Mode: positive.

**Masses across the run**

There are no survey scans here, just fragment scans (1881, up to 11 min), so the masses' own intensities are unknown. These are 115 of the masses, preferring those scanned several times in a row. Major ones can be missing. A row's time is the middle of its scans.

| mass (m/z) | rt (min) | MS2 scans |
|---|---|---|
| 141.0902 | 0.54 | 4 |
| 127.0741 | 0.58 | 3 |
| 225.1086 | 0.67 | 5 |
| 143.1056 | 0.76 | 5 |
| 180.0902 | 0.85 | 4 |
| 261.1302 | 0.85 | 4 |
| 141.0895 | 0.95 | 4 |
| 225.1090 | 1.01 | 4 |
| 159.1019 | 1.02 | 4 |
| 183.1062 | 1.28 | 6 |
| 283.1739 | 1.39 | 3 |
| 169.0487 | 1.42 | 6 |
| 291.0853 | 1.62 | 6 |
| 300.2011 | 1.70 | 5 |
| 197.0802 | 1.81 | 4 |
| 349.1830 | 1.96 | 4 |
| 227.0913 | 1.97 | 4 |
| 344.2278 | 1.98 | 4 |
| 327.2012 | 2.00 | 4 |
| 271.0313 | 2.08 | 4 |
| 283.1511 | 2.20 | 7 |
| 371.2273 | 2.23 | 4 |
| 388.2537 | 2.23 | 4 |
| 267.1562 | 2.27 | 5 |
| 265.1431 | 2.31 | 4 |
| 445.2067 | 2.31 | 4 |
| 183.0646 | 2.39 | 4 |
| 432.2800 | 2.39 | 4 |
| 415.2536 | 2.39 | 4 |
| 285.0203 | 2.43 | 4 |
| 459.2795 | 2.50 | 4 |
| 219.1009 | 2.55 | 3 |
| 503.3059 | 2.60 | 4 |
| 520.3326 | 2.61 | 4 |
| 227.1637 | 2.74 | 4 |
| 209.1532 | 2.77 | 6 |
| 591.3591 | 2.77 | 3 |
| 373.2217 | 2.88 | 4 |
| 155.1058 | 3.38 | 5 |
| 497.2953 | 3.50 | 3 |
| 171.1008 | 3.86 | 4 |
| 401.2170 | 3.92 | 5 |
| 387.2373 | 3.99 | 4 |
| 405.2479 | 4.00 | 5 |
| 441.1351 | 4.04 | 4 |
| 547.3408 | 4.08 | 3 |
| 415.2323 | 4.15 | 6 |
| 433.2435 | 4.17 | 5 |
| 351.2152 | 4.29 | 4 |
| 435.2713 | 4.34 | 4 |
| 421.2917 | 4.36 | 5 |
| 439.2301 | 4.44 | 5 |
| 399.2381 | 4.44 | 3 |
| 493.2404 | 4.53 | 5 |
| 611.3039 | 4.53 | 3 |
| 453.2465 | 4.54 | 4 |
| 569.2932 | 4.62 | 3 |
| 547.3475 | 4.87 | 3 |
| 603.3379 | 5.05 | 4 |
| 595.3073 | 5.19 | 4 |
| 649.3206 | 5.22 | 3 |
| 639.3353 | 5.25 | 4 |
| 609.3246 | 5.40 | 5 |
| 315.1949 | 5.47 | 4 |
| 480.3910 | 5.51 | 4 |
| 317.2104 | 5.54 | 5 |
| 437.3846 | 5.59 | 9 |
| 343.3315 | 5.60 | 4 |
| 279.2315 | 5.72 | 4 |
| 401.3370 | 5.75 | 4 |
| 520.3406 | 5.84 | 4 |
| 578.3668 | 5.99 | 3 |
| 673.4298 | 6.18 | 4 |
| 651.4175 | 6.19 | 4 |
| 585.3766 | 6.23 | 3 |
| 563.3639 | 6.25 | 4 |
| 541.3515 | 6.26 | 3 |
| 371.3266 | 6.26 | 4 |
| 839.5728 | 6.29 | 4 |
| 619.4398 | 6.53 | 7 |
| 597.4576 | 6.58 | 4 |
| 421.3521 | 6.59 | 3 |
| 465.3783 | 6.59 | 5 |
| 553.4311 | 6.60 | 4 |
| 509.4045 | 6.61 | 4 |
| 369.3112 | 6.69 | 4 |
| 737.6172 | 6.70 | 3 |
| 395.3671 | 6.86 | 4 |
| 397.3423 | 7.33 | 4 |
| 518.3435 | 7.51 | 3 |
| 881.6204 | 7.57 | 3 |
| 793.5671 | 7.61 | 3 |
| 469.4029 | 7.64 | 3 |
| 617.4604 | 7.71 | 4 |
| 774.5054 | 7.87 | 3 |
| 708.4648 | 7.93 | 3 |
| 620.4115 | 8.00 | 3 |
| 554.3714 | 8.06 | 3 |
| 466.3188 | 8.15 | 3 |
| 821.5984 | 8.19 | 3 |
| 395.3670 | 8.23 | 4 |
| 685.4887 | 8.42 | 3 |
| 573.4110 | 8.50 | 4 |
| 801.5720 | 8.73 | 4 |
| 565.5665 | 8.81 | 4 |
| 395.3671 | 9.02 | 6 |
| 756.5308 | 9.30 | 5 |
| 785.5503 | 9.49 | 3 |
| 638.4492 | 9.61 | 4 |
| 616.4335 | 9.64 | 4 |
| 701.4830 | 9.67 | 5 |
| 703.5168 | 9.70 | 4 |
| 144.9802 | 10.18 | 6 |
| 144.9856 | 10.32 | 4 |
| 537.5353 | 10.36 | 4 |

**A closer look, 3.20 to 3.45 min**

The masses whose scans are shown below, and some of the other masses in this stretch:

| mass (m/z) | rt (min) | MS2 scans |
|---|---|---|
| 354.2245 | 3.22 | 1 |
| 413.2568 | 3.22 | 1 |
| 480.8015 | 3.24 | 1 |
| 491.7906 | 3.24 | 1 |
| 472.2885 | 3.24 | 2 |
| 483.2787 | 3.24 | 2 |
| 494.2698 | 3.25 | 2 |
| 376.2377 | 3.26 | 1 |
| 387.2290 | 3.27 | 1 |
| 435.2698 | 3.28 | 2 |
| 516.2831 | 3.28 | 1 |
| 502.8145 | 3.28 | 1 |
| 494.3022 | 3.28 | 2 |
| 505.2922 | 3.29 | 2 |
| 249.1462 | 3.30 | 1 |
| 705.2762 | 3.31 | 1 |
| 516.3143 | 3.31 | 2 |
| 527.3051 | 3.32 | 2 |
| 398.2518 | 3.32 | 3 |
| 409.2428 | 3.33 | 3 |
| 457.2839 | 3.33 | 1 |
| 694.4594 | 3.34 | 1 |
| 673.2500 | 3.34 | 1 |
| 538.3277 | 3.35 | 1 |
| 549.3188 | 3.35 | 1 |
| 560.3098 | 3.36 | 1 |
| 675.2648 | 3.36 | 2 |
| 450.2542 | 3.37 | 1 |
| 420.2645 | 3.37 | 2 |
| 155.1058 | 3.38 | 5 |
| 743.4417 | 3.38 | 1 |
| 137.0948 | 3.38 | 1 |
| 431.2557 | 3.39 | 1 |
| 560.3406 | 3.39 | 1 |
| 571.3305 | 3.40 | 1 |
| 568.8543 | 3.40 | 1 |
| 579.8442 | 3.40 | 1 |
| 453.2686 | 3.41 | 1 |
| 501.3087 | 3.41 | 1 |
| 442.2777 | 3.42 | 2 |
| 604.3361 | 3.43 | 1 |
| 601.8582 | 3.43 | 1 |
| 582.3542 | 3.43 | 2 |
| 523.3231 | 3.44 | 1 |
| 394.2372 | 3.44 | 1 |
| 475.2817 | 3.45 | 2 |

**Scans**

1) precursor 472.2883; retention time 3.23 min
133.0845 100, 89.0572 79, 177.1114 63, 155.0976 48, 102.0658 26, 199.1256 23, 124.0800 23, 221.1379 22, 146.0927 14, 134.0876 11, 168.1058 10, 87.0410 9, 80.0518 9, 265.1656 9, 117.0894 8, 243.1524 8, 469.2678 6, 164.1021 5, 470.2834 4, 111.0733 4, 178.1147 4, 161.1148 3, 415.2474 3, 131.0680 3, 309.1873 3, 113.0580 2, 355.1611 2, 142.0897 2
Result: Tentative composition C24H42NO8+. This scan alone may not settle the call. Much of the strong signal is not assigned to this ion.

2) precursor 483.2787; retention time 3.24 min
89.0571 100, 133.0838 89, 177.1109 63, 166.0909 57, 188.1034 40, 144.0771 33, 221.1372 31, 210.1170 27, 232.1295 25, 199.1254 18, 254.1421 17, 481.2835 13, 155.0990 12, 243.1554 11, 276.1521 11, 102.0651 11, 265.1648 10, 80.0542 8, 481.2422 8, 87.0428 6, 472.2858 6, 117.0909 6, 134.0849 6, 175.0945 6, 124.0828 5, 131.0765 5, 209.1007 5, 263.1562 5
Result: Low-mass fragments fit 117.0909 C6H13O2+, 102.0651 C3H8N3O+.

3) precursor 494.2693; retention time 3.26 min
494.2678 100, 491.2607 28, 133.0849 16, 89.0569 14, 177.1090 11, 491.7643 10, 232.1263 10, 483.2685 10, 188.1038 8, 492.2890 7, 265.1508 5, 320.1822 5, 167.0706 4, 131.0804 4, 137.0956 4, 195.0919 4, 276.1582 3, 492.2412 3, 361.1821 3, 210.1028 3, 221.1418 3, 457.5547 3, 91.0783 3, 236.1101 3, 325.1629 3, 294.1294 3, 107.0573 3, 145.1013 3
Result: Low-mass fragments fit 137.0956 C9H13O+, 131.0804 C5H11N2O2+.

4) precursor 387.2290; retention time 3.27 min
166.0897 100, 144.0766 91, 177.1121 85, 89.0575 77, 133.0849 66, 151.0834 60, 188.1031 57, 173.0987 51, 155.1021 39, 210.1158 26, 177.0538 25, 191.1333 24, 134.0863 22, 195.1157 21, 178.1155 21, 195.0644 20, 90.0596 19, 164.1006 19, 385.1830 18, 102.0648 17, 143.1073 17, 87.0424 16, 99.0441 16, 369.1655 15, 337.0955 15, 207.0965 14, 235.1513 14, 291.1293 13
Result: Low-mass fragments fit 99.0441 C5H7O2+.

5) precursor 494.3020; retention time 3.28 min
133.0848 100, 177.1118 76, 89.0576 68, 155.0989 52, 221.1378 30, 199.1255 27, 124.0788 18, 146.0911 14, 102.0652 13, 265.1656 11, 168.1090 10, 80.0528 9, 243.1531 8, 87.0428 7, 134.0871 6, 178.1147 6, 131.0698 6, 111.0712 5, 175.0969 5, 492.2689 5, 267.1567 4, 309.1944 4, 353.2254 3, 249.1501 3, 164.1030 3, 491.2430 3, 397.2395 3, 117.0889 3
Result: Low-mass fragments fit 146.0911 C5H12N3O2+, 131.0698 C6H11O3+, 102.0652 C3H8N3O+.

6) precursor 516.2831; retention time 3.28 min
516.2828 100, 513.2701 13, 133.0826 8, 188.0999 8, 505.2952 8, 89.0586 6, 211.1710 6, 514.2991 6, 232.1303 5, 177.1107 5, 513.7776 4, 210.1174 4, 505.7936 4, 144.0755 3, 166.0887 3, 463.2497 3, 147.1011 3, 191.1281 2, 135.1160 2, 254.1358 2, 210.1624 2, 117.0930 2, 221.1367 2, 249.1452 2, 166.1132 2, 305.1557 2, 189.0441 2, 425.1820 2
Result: Tentative composition C22H46NO10S+. This scan alone may not settle the call.

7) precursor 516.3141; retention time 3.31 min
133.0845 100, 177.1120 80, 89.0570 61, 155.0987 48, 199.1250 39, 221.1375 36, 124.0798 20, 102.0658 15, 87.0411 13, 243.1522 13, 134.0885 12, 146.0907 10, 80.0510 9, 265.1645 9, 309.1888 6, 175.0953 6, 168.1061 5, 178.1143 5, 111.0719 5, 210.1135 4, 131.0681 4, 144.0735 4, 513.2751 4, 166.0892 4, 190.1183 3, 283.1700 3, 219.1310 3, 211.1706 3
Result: Tentative composition C26H46NO9+. This scan alone may not settle the call.

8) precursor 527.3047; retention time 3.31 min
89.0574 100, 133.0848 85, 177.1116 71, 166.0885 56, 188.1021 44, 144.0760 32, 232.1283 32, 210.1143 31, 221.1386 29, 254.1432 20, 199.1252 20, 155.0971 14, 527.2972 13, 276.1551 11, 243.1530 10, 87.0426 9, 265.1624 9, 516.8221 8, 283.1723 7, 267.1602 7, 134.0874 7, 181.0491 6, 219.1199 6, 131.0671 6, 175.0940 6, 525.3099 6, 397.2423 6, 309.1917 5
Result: Tentative composition C24H47O12+. This scan alone may not settle the call. Much of the strong signal is not assigned to this ion.

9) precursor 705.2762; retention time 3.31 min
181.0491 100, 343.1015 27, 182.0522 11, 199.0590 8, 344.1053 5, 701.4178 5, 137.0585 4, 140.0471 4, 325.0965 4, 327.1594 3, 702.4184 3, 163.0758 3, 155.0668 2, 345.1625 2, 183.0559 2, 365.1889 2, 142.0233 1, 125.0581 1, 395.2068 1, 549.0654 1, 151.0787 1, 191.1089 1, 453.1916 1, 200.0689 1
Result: Tentative composition C35H45O15+. This scan alone may not settle the call. Estimated probability 0.78.
Fragment ions: 343.1015: C15H19O9+; 199.0590: C9H11O5+; 181.0491: C9H9O4+; 137.0585: C8H9O2+

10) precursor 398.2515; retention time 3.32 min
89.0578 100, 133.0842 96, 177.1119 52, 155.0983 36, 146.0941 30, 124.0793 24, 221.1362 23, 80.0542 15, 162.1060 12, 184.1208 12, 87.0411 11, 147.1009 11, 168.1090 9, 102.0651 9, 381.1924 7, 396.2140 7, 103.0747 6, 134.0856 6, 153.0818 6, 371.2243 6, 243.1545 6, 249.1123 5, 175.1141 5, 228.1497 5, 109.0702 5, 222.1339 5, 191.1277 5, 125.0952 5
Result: Tentative composition C21H36NO6+. This scan alone may not settle the call. Much of the strong signal is not assigned to this ion.

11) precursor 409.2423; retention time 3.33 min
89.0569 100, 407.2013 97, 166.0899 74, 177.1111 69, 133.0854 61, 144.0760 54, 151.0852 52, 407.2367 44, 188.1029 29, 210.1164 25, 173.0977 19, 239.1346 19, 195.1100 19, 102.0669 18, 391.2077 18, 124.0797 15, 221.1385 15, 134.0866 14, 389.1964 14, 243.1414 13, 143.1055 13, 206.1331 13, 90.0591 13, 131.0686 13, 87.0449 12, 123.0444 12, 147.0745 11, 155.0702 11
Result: Tentative composition C19H37O9+. Much of the strong signal is not assigned to this ion.

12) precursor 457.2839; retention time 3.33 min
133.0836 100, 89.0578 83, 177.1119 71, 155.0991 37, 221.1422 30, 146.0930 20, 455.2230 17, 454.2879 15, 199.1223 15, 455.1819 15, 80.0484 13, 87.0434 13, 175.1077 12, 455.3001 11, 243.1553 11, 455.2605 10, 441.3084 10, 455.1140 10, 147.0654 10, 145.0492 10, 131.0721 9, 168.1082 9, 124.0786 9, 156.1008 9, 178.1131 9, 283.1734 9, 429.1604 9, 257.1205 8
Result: Low-mass fragments fit 87.0434 C4H7O2+, 80.0484 C5H6N+.

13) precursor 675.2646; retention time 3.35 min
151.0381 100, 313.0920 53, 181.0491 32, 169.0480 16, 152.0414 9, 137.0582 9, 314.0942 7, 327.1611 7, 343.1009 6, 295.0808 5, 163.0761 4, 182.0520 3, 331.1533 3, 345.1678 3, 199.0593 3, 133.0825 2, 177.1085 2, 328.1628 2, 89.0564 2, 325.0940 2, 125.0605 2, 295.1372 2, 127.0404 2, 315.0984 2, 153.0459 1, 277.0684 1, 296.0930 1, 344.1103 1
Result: [M+H]+ of C34H42O14; a weak lead is COc1cc(CC(CO)C(CO)Cc2ccc(OC3OC(COC(=O)c4ccc(O)c(OC)c4)C(O)C(O)C3O)c(OC)c2)ccc1O or something close to it. Estimated probability 0.59. Class: Lignan glycosides.
Fragment ions: 343.1009: C15H19O9+; 295.0808: C14H15O7+; 181.0491: C9H9O4+; 169.0480: C8H9O4+; 151.0381: C8H7O3+; 137.0582: C8H9O2+

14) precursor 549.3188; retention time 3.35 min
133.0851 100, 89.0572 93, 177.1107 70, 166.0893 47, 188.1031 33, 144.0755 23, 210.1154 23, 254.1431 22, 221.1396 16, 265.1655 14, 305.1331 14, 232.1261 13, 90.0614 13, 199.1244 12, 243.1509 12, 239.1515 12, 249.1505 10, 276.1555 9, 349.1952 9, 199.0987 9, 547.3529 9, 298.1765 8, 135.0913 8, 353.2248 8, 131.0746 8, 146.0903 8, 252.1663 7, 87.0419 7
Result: Low-mass fragments fit 144.0755 C5H10N3O2+, 135.0913 C8H11N2+, 133.0851 C6H13O3+.

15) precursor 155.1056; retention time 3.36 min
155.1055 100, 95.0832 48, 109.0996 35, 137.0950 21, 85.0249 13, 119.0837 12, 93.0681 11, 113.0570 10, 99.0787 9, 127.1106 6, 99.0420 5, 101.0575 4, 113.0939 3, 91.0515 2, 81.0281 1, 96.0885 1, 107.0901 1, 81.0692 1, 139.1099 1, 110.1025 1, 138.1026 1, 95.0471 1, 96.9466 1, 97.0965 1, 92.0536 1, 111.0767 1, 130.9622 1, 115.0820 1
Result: Neutral losses: H2O to 137.0950, 2 H2O to 119.0837, CH2O2 to 109.0996, C2H4O2 to 95.0832.

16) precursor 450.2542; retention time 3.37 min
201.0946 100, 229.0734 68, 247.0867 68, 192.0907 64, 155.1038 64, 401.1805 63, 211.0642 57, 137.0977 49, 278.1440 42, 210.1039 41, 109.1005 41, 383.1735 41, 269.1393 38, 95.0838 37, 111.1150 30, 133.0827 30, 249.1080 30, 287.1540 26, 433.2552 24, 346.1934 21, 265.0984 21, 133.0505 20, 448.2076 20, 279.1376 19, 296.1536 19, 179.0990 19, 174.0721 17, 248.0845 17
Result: Low-mass fragments fit 109.1005 C8H13+.

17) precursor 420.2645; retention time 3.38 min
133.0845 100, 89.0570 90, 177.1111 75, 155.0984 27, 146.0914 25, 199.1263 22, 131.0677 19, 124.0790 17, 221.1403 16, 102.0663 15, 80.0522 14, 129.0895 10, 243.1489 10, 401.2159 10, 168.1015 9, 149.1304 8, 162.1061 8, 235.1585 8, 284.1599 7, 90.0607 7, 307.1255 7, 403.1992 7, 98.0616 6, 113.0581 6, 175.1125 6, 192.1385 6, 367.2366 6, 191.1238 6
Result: Low-mass fragments fit 168.1015 C9H14NO2+, 146.0914 C5H12N3O2+.

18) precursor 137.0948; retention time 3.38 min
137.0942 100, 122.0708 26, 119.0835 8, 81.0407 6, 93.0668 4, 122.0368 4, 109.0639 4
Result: Neutral losses: H2O to 119.0835, C2H4 to 109.0639. Low-mass fragments fit 122.0708 C6H8N3+.

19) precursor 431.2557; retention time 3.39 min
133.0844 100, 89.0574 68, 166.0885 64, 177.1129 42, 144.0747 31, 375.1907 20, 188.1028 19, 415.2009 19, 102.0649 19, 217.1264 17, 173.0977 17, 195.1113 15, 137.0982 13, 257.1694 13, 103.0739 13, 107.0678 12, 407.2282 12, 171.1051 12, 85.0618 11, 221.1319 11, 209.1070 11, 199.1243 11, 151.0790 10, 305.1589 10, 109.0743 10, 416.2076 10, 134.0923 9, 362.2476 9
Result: Neutral losses: C4H8 to 375.1907. Low-mass fragments fit 102.0649 C3H8N3O+.

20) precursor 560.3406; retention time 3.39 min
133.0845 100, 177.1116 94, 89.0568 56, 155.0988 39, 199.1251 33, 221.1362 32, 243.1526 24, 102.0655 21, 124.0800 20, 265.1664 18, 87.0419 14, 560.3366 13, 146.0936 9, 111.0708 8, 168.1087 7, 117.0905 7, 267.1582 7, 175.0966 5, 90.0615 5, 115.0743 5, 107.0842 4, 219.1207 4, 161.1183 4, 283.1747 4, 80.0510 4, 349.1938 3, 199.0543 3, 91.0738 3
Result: Tentative composition C28H50NO10+. This scan alone may not settle the call. Estimated probability 0.81.
Fragment ions: 560.3366: C28H50NO10+ (precursor); 267.1582: C15H23O4+; 265.1664: C15H23NO3+•; 221.1362: C10H21O5+; 219.1207: C10H19O5+; 175.0966: C8H15O4+; 133.0845: C6H13O3+; 117.0905: C6H13O2+; 115.0743: C6H11O2+; 107.0842: C8H11+

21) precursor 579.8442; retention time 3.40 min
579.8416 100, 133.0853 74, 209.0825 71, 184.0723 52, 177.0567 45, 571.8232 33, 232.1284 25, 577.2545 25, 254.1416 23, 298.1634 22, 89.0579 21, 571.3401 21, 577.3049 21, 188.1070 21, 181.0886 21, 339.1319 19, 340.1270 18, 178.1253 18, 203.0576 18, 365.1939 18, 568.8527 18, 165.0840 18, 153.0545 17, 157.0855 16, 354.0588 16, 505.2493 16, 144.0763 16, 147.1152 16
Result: Low-mass fragments fit 157.0855 C8H13O3+, 153.0545 C8H9O3+, 133.0853 C6H13O3+.

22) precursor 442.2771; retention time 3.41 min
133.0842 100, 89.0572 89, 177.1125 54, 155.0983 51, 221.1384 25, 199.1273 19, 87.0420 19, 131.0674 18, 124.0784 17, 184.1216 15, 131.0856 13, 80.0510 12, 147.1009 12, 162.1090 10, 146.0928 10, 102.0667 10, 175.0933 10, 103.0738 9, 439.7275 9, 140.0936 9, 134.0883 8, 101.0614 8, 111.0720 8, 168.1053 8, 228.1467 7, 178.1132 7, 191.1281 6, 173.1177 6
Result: Low-mass fragments fit 147.1009 C7H15O3+, 131.0856 C10H11+.

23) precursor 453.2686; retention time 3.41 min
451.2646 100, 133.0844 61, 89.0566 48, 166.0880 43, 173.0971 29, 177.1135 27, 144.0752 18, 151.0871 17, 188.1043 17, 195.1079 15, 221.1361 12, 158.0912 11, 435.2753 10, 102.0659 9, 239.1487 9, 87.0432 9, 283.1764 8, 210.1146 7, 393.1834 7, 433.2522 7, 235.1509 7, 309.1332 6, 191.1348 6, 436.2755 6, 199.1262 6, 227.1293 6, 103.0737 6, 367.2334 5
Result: Tentative composition C21H41O10+. This scan alone may not settle the call.

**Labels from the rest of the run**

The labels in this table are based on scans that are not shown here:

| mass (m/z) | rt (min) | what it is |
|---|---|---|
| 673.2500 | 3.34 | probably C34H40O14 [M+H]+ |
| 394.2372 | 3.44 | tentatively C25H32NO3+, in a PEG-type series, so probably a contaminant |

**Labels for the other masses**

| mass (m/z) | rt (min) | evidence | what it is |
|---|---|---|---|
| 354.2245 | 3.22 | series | likely an ethoxylated polymer, one of a series 44.026 Da apart in neutral mass |
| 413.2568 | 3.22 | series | likely an ethoxylated polymer, one of a series 44.026 Da apart in neutral mass |
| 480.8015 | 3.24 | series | likely an ethoxylated polymer, one of a series 44.026 Da apart in neutral mass |
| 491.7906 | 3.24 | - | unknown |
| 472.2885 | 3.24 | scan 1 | tentatively C24H42NO8+ (the spectrum may be mixed), in a PEG-type series, so probably a contaminant |
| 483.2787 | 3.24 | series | likely an ethoxylated polymer, one of a series 44.026 Da apart in neutral mass |
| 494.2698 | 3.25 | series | likely an ethoxylated polymer, one of a series 44.026 Da apart in neutral mass |
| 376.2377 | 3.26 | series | likely an ethoxylated polymer, one of a series 44.026 Da apart in neutral mass |
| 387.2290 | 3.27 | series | likely an ethoxylated polymer, one of a series 44.026 Da apart in neutral mass |
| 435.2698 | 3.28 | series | likely an ethoxylated polymer, one of a series 44.026 Da apart in neutral mass |
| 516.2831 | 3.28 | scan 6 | tentatively C22H46NO10S+, in a PEG-type series, so probably a contaminant |
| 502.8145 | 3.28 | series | likely an ethoxylated polymer, one of a series 44.026 Da apart in neutral mass |
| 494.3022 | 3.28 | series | likely an ethoxylated polymer, one of a series 44.026 Da apart in neutral mass |
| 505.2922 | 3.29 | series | likely an ethoxylated polymer, one of a series 44.026 Da apart in neutral mass |
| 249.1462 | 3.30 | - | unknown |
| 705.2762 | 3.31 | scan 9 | tentatively C35H45O15+ |
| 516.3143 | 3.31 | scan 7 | tentatively C26H46NO9+, in a PEG-type series, so probably a contaminant |
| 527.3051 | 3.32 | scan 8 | tentatively C24H47O12+ (the spectrum may be mixed), in a PEG-type series, so probably a contaminant |
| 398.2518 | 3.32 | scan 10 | tentatively C21H36NO6+ (the spectrum may be mixed), in a PEG-type series, so probably a contaminant |
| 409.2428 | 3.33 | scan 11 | tentatively C19H37O9+ (the spectrum may be mixed), in a PEG-type series, so probably a contaminant |
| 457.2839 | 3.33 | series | likely an ethoxylated polymer, one of a series 44.026 Da apart in neutral mass |
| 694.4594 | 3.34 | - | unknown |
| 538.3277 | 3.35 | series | likely an ethoxylated polymer, one of a series 44.026 Da apart in neutral mass |
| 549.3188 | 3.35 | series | likely an ethoxylated polymer, one of a series 44.026 Da apart in neutral mass |
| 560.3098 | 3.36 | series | likely an ethoxylated polymer, one of a series 44.026 Da apart in neutral mass |
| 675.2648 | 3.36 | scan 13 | tentatively COc1cc(CC(CO)C(CO)Cc2ccc(OC3OC(COC(=O)c4ccc(O)c(OC)c4)C(O)C(O)C3O)c(OC)c2)ccc1O or an isomer, C34H42O14 [M+H]+ |
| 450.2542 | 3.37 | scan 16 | unknown |
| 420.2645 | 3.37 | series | likely an ethoxylated polymer, one of a series 44.026 Da apart in neutral mass |
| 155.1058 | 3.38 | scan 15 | unknown |
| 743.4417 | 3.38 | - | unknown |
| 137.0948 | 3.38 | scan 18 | unknown |
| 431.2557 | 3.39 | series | likely an ethoxylated polymer, one of a series 44.026 Da apart in neutral mass |
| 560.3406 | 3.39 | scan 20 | tentatively C28H50NO10+, in a PEG-type series, so probably a contaminant |
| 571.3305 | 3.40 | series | likely an ethoxylated polymer, one of a series 44.026 Da apart in neutral mass |
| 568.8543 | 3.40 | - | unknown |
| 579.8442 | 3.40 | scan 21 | unknown |
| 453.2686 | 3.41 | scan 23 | tentatively C21H41O10+, in a PEG-type series, so probably a contaminant |
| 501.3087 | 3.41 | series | likely an ethoxylated polymer, one of a series 44.026 Da apart in neutral mass |
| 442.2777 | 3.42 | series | likely an ethoxylated polymer, one of a series 44.026 Da apart in neutral mass |
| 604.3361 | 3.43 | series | likely an ethoxylated polymer, one of a series 44.026 Da apart in neutral mass |
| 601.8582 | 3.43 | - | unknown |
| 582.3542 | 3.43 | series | likely an ethoxylated polymer, one of a series 44.026 Da apart in neutral mass |
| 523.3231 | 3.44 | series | likely an ethoxylated polymer, one of a series 44.026 Da apart in neutral mass |
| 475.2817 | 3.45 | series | likely an ethoxylated polymer, one of a series 44.026 Da apart in neutral mass |